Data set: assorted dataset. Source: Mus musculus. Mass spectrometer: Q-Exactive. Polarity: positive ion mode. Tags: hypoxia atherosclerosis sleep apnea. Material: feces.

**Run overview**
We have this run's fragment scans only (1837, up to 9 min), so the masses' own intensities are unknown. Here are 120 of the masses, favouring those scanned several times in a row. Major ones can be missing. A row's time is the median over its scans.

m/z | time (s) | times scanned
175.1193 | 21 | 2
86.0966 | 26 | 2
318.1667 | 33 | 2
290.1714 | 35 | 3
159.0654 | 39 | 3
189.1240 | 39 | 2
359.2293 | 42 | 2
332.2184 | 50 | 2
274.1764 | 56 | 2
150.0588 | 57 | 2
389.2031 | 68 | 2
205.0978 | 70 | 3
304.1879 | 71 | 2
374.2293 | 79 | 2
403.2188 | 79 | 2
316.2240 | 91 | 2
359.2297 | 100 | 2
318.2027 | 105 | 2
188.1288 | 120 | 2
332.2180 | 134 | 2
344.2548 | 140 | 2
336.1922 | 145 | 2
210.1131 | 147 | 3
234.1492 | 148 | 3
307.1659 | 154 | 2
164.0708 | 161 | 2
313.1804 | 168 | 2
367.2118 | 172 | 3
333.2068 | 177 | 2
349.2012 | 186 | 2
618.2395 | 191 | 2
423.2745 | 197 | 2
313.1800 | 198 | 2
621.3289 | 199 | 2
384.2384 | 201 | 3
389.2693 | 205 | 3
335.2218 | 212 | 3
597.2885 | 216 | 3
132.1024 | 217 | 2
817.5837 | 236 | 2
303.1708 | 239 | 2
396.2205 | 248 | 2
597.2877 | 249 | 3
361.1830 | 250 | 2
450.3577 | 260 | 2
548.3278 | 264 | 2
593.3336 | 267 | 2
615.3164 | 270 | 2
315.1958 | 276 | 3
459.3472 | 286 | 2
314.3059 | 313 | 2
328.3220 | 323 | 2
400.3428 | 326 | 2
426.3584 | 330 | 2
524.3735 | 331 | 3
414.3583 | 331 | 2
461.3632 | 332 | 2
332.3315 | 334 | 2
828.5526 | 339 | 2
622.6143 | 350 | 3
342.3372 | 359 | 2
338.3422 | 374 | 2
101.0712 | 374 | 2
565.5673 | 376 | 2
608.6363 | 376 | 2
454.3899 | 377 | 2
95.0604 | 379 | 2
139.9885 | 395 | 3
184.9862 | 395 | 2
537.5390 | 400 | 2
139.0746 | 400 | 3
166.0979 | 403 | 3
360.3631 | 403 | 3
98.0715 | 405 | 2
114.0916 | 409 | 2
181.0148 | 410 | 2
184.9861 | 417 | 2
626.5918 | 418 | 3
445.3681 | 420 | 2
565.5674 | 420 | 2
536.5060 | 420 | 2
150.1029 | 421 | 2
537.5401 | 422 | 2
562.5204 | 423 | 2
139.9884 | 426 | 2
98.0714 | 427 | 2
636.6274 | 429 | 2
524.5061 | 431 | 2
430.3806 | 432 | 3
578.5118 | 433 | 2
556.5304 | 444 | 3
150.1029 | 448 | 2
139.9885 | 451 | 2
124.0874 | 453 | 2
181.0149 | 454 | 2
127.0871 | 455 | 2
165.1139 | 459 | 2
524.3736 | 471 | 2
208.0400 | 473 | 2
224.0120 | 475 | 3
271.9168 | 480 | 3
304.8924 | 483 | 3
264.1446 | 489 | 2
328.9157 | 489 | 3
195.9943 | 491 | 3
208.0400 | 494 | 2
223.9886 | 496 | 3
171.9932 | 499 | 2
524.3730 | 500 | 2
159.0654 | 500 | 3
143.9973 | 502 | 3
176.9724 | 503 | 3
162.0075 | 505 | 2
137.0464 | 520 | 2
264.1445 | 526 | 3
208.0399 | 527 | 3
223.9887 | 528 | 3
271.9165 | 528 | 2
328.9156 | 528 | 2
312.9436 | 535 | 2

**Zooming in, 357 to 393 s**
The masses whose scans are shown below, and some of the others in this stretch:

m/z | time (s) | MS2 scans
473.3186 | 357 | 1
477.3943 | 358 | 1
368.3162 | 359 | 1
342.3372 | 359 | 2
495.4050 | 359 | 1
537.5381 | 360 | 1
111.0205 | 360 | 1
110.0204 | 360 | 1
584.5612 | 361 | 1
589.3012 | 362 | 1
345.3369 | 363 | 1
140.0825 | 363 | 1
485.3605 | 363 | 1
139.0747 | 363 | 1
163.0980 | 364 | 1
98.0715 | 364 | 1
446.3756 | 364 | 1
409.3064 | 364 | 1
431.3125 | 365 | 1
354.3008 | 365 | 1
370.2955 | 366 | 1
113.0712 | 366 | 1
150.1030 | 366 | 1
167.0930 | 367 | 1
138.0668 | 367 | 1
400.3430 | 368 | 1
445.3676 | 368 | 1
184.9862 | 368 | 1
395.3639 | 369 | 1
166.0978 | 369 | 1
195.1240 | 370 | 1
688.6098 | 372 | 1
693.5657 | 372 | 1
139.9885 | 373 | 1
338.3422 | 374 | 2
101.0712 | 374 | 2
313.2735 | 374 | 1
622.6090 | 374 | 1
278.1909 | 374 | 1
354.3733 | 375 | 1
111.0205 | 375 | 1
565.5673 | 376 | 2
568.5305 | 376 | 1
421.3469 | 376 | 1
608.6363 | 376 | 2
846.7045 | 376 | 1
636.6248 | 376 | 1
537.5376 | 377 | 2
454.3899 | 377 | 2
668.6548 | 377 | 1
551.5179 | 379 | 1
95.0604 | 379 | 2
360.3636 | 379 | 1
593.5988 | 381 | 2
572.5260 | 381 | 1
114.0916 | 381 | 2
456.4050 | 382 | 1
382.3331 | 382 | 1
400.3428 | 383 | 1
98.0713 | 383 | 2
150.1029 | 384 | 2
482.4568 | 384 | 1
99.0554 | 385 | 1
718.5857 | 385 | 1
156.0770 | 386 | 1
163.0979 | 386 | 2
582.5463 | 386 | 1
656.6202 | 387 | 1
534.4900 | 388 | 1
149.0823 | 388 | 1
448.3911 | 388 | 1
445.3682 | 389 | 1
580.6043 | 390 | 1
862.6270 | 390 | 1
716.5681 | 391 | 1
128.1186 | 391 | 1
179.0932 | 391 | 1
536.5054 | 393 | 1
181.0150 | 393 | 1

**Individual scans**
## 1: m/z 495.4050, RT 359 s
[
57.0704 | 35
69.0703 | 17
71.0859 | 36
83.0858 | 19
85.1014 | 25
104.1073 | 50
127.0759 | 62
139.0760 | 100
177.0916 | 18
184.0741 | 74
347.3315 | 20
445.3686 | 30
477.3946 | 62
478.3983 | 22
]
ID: Neutral losses: H2O to 477.3946. By mass alone: 139.0760 C8H11O2+, 127.0759 C7H11O2+, 104.1073 C5H14NO+, 71.0859 C5H11+, 57.0704 C4H9+. Often a marker: 104.1073 (choline); isomers are possible.

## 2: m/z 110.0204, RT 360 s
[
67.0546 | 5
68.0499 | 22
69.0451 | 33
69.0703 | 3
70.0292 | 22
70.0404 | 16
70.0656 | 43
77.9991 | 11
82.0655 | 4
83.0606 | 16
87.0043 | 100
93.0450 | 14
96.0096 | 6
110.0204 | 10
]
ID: By mass alone: 70.0292 C3H4NO+.

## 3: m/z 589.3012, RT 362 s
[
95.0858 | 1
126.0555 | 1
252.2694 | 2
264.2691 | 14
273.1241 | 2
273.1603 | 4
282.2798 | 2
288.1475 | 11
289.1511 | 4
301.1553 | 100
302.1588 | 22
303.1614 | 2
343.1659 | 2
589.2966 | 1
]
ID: Best ion formula, uncertain: C33H41N4O6+.

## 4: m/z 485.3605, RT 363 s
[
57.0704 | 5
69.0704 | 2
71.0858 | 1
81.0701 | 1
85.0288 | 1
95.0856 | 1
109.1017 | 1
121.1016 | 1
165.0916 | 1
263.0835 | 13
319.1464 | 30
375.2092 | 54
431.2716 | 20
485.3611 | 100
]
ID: The ion is C29H50NaO4+. This ion alone may not settle the call.

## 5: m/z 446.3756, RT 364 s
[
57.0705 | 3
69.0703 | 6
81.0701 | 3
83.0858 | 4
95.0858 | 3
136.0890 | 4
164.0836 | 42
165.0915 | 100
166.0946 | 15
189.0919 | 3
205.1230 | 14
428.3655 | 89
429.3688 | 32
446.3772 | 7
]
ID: Neutral losses: H2O to 428.3655. Candidate ion formulas, none certain: C27H48N3O2+, score 0.81. The first would be C27H47N3O2 as [M+H]+. If C27H48N3O2+: peaks explained: 428.3655 C27H46N3O+, 165.0915 C10H13O2+.

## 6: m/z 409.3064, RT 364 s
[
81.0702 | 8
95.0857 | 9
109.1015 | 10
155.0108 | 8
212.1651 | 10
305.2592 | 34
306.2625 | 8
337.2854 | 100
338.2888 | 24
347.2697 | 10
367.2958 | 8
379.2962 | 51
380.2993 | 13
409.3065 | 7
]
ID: Neutral losses: CH2O to 379.2962. Assigned ions: 379.2962 C22H39N2O3+, 337.2854 C20H37N2O2+. Best ion formula, uncertain: C23H41N2O4+.

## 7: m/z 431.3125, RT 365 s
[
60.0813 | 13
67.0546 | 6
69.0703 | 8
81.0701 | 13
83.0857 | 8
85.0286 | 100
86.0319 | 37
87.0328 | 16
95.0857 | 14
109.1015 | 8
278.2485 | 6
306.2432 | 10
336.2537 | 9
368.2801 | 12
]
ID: By mass alone: 95.0857 C7H11+, 85.0286 C4H5O2+, 81.0701 C6H9+, 69.0703 C5H9+, 60.0813 C3H10N+. Often a marker: 85.0286 (the acylcarnitine marker); isomers are possible.

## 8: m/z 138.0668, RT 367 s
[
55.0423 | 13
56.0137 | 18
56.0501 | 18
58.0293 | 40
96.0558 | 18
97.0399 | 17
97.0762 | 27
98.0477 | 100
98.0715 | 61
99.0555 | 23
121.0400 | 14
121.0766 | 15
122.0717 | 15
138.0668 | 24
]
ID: Neutral losses: NH3 to 121.0400, C2H2O to 96.0558. Best ion formula, uncertain: C6H8N3O+. This ion alone may not settle the call.

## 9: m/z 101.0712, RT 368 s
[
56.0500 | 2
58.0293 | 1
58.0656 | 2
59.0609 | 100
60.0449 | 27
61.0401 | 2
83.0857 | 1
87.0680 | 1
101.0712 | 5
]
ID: Neutral losses: C2H2O to 59.0609. C4H9N2O+; most likely C4H8N2O as [M+H]+. No structure assigned.
Chance of each structure for C4H8N2O [M+H]+: N-(1-aminoethenyl)acetamide, C=C(N)NC(C)=O, p=0.19 | N-(methyliminomethyl)acetamide, CN=CNC(C)=O, p=0.07 | something else, p=0.74

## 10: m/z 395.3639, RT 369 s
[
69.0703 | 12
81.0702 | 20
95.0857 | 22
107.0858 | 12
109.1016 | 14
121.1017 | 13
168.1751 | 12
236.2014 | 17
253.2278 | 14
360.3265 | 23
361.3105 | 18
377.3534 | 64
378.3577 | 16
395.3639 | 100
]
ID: Best ion formula, uncertain: C24H47N2O2+.

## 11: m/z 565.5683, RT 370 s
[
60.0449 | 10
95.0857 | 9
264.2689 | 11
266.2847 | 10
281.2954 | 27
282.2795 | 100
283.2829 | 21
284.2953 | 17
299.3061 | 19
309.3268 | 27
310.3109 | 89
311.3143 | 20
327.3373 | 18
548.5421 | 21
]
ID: Neutral losses: NH3 to 548.5421. Assigned ions: 548.5421 C36H70NO2+, 310.3109 C20H40NO+, 309.3268 C20H41N2+, 299.3061 C18H39N2O+, 282.2795 C18H36NO+, 281.2954 C18H37N2+. Likely N-[2-(hexadecanoylamino)ethyl]octadecanamide, CCCCCCCCCCCCCCCCCC(=O)NCCNC(=O)CCCCCCCCCCCCCCC or a close isomer (C36H72N2O2, [M+H]+).

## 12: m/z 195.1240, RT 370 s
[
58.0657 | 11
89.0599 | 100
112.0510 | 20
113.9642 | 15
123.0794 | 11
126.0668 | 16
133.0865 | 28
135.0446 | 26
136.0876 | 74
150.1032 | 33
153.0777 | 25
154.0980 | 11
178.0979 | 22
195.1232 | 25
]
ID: Neutral losses: NH3 to 178.0979, C3H6 to 153.0777, CH3NO to 150.1032. Best ion formula, uncertain: C9H15N4O+. This ion alone may not settle the call.

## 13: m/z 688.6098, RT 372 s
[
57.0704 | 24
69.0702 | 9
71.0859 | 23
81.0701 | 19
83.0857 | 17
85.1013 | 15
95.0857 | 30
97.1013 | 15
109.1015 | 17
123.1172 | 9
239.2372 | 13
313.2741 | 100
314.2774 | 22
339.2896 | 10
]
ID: Assigned product ions: 313.2741 C19H37O3+, 95.0857 C7H11+, 71.0859 C5H11+, 57.0704 C4H9+. C40H82NO7+; most likely C40H78O7 as [M+NH4]+. No structure assigned. Class: Glycerolipids.
Chance of each structure for C40H78O7 [M+NH4]+: CCCCCCCCCCCCCCCCCC(=O)OCC(O)COCC(O)COC(=O)CCCCCCCCCCCCCCC (in silico), p=0.06 | CCCCCCCCCCCCCCCCCC(=O)OCC(COC(=O)CCCCCCCCCCCCCCC)OCC(O)CO, p=0.04 | CCCCCCCCCCCCCCCCCC(=O)OCC(CO)OC(CO)COC(=O)CCCCCCCCCCCCCCC, p=0.04 | something else, p=0.86

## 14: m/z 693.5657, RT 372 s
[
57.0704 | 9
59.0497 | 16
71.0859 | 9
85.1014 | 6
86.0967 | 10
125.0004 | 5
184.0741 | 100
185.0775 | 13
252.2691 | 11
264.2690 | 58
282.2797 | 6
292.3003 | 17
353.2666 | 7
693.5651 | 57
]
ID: Elutes with scan 13, and together they fit one molecule, C40H78O7, as [M+NH4]+ there and [M+Na]+ here. Without that clue: By mass alone: 86.0967 C5H12N+, 85.1014 C6H13+, 71.0859 C5H11+, 59.0497 C3H7O+, 57.0704 C4H9+.

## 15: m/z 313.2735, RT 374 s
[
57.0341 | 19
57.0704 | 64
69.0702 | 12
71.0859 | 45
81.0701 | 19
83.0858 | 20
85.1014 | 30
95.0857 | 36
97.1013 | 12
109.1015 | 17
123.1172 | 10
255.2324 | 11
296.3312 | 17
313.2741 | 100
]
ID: The ion is C19H37O3+. Class: Glycerolipids.

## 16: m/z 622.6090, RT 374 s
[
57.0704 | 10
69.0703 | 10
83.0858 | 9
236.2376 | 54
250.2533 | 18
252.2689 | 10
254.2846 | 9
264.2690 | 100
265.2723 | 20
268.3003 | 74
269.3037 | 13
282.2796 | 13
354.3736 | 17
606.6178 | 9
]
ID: By mass alone: 83.0858 C6H11+, 69.0703 C5H9+, 57.0704 C4H9+.

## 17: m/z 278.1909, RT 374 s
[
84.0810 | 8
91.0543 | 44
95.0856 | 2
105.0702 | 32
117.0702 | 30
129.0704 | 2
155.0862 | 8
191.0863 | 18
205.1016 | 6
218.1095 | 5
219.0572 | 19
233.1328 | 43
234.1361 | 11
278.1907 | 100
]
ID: Fragments: 233.1328 C18H17+, 117.0702 C9H9+, 105.0702 C8H9+, 91.0543 C7H7+. The ion is C20H24N+. Class: Dibenzocycloheptenes.

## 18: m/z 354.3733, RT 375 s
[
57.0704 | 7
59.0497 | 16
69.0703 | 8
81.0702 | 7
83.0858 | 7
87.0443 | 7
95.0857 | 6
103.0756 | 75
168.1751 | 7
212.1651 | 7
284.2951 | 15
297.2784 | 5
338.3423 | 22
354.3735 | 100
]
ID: Best ion formula, uncertain: C23H48NO+. This spectrum alone may not be enough to confirm it.

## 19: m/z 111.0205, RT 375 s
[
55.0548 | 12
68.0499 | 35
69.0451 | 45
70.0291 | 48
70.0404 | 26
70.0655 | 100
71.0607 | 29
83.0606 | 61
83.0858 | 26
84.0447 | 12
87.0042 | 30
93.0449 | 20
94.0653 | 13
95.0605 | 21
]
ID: No confident match or formula.

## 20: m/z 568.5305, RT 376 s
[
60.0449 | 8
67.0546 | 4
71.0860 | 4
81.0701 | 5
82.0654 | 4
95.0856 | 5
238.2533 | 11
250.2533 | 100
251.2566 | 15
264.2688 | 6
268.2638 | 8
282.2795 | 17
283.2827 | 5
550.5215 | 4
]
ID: Assigned ions: 282.2795 C18H36NO+, 268.2638 C17H34NO+, 250.2533 C17H32N+, 238.2533 C16H32N+. Likely the lipid Cer 35:1;O3 (C35H69NO4, [M+H]+).

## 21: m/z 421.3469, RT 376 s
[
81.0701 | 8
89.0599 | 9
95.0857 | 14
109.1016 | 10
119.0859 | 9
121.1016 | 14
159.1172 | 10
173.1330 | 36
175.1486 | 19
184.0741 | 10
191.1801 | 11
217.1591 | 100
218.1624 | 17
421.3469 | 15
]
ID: The ion is C30H45O+.

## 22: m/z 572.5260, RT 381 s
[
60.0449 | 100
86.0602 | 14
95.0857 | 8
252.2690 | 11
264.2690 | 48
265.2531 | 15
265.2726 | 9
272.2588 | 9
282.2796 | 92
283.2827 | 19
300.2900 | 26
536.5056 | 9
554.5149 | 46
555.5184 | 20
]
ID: C34H70NO5+; most likely C34H69NO5 as [M+H]+. No structure assigned. Class: Sphingolipids.

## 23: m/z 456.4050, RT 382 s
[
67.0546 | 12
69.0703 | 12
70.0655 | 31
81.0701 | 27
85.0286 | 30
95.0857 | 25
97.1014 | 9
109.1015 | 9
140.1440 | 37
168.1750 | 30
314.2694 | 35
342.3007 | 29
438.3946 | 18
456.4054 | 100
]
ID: Assigned product ions: 342.3007 C20H40NO3+, 314.2694 C18H36NO3+, 168.1750 C11H22N+, 140.1440 C9H18N+, 85.0286 C4H5O2+, 70.0655 C4H8N+. Best ion formula, uncertain: C27H54NO4+.

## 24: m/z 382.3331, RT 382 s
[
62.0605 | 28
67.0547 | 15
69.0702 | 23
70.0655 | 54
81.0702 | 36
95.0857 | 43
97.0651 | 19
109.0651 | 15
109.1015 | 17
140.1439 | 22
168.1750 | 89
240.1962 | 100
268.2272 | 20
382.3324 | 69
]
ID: Best ion formula, uncertain: C23H44NO3+.

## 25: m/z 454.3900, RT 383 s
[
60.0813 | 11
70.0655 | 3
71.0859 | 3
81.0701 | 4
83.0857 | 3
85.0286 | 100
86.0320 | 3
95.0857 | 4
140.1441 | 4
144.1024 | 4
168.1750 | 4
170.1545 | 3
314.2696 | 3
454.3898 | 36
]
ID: CAR 20:1, C27H51NO4, [M+H]+; acylcarnitine by its class-specific fragments. The chain is known only by its carbons and double bonds.

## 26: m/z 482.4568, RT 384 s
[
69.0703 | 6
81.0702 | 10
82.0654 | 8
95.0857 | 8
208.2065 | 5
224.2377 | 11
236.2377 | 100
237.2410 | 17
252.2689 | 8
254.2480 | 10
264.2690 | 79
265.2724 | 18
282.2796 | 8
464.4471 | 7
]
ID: Lipid: Cer 30:1;O2 (C30H59NO3, [M+H]+). Sum composition; the individual chains are not resolved.

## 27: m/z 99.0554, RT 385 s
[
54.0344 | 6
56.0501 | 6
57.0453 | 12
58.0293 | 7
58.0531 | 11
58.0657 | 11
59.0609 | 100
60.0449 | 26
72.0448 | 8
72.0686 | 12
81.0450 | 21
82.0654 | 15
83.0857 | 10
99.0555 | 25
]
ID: The ion is C4H7N2O+.

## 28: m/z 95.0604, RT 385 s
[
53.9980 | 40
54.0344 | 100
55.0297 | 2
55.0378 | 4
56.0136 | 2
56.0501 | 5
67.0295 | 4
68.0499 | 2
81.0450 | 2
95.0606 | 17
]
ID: Peaks explained: 56.0501 C3H6N+, 54.0344 C3H4N+. The ion is C5H7N2+.

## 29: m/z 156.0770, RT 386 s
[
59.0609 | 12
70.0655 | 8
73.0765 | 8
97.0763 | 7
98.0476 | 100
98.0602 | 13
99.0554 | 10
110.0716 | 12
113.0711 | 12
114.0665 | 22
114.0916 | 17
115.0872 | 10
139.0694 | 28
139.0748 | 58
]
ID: The ion is C6H10N3O2+.

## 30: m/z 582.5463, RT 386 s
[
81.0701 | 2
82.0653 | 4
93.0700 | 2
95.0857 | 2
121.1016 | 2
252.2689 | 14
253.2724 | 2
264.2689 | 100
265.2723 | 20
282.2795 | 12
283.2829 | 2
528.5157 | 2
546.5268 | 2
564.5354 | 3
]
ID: Lipid Cer 36:1;O3 (C36H71NO4, [M+H]+); chains and positions are not fixed.

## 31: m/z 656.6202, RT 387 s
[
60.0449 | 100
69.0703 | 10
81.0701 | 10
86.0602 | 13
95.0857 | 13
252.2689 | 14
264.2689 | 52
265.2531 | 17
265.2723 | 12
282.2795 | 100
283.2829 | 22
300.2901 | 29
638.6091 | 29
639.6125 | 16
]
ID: Fragment formulas: 282.2795 C18H36NO+, 264.2689 C18H34N+, 60.0449 C2H6NO+. The ion is C40H82NO5+. Class: Sphingolipids.

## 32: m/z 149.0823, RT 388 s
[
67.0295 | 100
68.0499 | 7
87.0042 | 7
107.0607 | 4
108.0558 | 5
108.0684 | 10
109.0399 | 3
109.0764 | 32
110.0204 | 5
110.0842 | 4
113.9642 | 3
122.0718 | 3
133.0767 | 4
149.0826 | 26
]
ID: The ion is C7H9N4+.

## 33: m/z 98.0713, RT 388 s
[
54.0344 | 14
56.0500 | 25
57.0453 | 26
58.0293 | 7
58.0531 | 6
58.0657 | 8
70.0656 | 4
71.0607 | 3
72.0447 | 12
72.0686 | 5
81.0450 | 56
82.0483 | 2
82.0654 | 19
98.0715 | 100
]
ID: The ion is C4H8N3+.

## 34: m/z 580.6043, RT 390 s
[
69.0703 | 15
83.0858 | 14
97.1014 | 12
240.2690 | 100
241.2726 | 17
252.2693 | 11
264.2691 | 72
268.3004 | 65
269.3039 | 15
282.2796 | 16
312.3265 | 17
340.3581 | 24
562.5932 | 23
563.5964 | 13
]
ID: C38H78NO2+; most likely C38H77NO2 as [M+H]+. No structure assigned.
Chance of each structure for C38H77NO2 [M+H]+: N-[(2S,3R)-3-hydroxyoctadecan-2-yl]icosanamide, CCCCCCCCCCCCCCCCCCCC(=O)NC(C)C(O)CCCCCCCCCCCCCCC, p=0.07 | CCCCCCCCCCCCCCCCCCCCCC(=O)NC(C)C(O)CCCCCCCCCCCCC (in silico), p=0.05 | CCCCCCCCCCCCCCCCCCCCCC(=O)NC(O)CCCCCCCCCCCCCCC (in silico), p=0.04 | something else, p=0.84

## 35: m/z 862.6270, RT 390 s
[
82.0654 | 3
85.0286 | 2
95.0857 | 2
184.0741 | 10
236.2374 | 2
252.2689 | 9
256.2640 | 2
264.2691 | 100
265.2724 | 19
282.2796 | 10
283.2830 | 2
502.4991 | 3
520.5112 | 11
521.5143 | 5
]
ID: C46H87NO13, seen as [M+H]+: Hex2Cer 18:1;O2/16:0.

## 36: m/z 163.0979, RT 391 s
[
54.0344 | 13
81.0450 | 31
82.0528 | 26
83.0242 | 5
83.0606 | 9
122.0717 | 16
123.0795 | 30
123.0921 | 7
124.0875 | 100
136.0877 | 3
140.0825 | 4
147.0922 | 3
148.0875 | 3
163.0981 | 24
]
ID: Peaks explained: 124.0875 C6H10N3+, 122.0717 C6H8N3+, 81.0450 C4H5N2+, 54.0344 C3H4N+. The ion is C8H11N4+.

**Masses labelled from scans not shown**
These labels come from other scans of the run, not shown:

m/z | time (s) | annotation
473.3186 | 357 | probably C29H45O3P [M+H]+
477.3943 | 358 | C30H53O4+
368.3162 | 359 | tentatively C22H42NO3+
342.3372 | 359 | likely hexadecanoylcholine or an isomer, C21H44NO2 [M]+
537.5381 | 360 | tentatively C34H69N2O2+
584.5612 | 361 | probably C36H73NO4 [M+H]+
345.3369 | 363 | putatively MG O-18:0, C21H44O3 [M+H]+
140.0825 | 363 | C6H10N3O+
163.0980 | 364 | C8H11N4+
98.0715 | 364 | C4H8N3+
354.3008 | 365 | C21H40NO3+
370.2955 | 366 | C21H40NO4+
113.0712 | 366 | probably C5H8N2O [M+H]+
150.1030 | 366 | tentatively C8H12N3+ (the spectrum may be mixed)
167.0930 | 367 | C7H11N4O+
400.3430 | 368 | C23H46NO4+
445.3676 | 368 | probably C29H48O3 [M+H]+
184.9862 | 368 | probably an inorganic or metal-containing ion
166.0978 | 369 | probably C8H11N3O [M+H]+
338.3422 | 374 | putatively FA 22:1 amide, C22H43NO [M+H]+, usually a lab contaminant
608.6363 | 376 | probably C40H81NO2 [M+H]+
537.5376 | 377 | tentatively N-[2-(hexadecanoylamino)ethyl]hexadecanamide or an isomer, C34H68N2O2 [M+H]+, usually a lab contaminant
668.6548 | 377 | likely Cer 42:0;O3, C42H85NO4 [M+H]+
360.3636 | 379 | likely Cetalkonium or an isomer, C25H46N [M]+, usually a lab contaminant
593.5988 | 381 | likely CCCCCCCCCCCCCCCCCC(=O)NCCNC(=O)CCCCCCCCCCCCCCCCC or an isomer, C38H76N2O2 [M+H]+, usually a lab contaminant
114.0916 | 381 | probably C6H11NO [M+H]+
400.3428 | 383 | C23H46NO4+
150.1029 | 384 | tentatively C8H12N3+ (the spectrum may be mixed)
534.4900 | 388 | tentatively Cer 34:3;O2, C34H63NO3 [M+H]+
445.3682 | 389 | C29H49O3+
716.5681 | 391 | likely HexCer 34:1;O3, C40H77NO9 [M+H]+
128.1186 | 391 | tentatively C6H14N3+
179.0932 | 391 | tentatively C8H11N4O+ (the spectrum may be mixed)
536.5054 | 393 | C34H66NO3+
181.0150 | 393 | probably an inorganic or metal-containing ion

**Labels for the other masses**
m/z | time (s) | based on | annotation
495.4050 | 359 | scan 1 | not assigned
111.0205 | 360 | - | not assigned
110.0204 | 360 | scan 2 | not assigned
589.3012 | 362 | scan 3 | tentatively C33H41N4O6+
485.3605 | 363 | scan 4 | probably C29H50NaO4+
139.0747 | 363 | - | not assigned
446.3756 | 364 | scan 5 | not assigned
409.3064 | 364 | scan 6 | tentatively C23H41N2O4+
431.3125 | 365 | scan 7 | not assigned
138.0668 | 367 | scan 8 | tentatively C6H8N3O+
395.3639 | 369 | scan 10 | tentatively C24H47N2O2+
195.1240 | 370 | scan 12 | tentatively C9H15N4O+
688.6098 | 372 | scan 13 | probably C40H78O7 [M+NH4]+
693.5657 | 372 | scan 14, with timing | probably [M+Na]+ of the molecule that gives 688.6098 (C40H78O7)
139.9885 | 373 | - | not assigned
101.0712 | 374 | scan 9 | probably C4H8N2O [M+H]+
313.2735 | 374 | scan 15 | C19H37O3+
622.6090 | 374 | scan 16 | not assigned
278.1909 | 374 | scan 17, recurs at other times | C20H24N+ (perhaps background, or a peak's tail)
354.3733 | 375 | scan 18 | tentatively C23H48NO+
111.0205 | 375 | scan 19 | not assigned
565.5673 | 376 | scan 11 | likely N-[2-(hexadecanoylamino)ethyl]octadecanamide or an isomer, C36H72N2O2 [M+H]+, usually a lab contaminant
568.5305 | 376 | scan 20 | likely Cer 35:1;O3, C35H69NO4 [M+H]+
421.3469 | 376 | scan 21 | C30H45O+
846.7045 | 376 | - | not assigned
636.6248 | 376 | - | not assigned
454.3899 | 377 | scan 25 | CAR 20:1, C27H51NO4 [M+H]+
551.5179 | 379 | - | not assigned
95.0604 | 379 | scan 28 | C5H7N2+
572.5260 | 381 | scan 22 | probably C34H69NO5 [M+H]+
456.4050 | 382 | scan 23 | tentatively C27H54NO4+
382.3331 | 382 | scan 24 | tentatively C23H44NO3+
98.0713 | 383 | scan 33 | C4H8N3+
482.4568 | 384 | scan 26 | Cer 30:1;O2, C30H59NO3 [M+H]+
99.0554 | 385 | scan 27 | C4H7N2O+
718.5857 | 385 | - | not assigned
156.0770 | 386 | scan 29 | C6H10N3O2+
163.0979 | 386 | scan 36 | C8H11N4+
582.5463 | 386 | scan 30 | Cer 36:1;O3, C36H71NO4 [M+H]+
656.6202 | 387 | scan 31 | C40H82NO5+
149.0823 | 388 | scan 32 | C7H9N4+
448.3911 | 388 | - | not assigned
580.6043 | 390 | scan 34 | probably C38H77NO2 [M+H]+
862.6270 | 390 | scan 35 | putatively Hex2Cer 18:1;O2/16:0, C46H87NO13 [M+H]+

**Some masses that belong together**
- At 372 s, 2 masses probably come from one molecule, C40H78O7: 688.6098 [M+NH4]+ and 693.5657 [M+Na]+.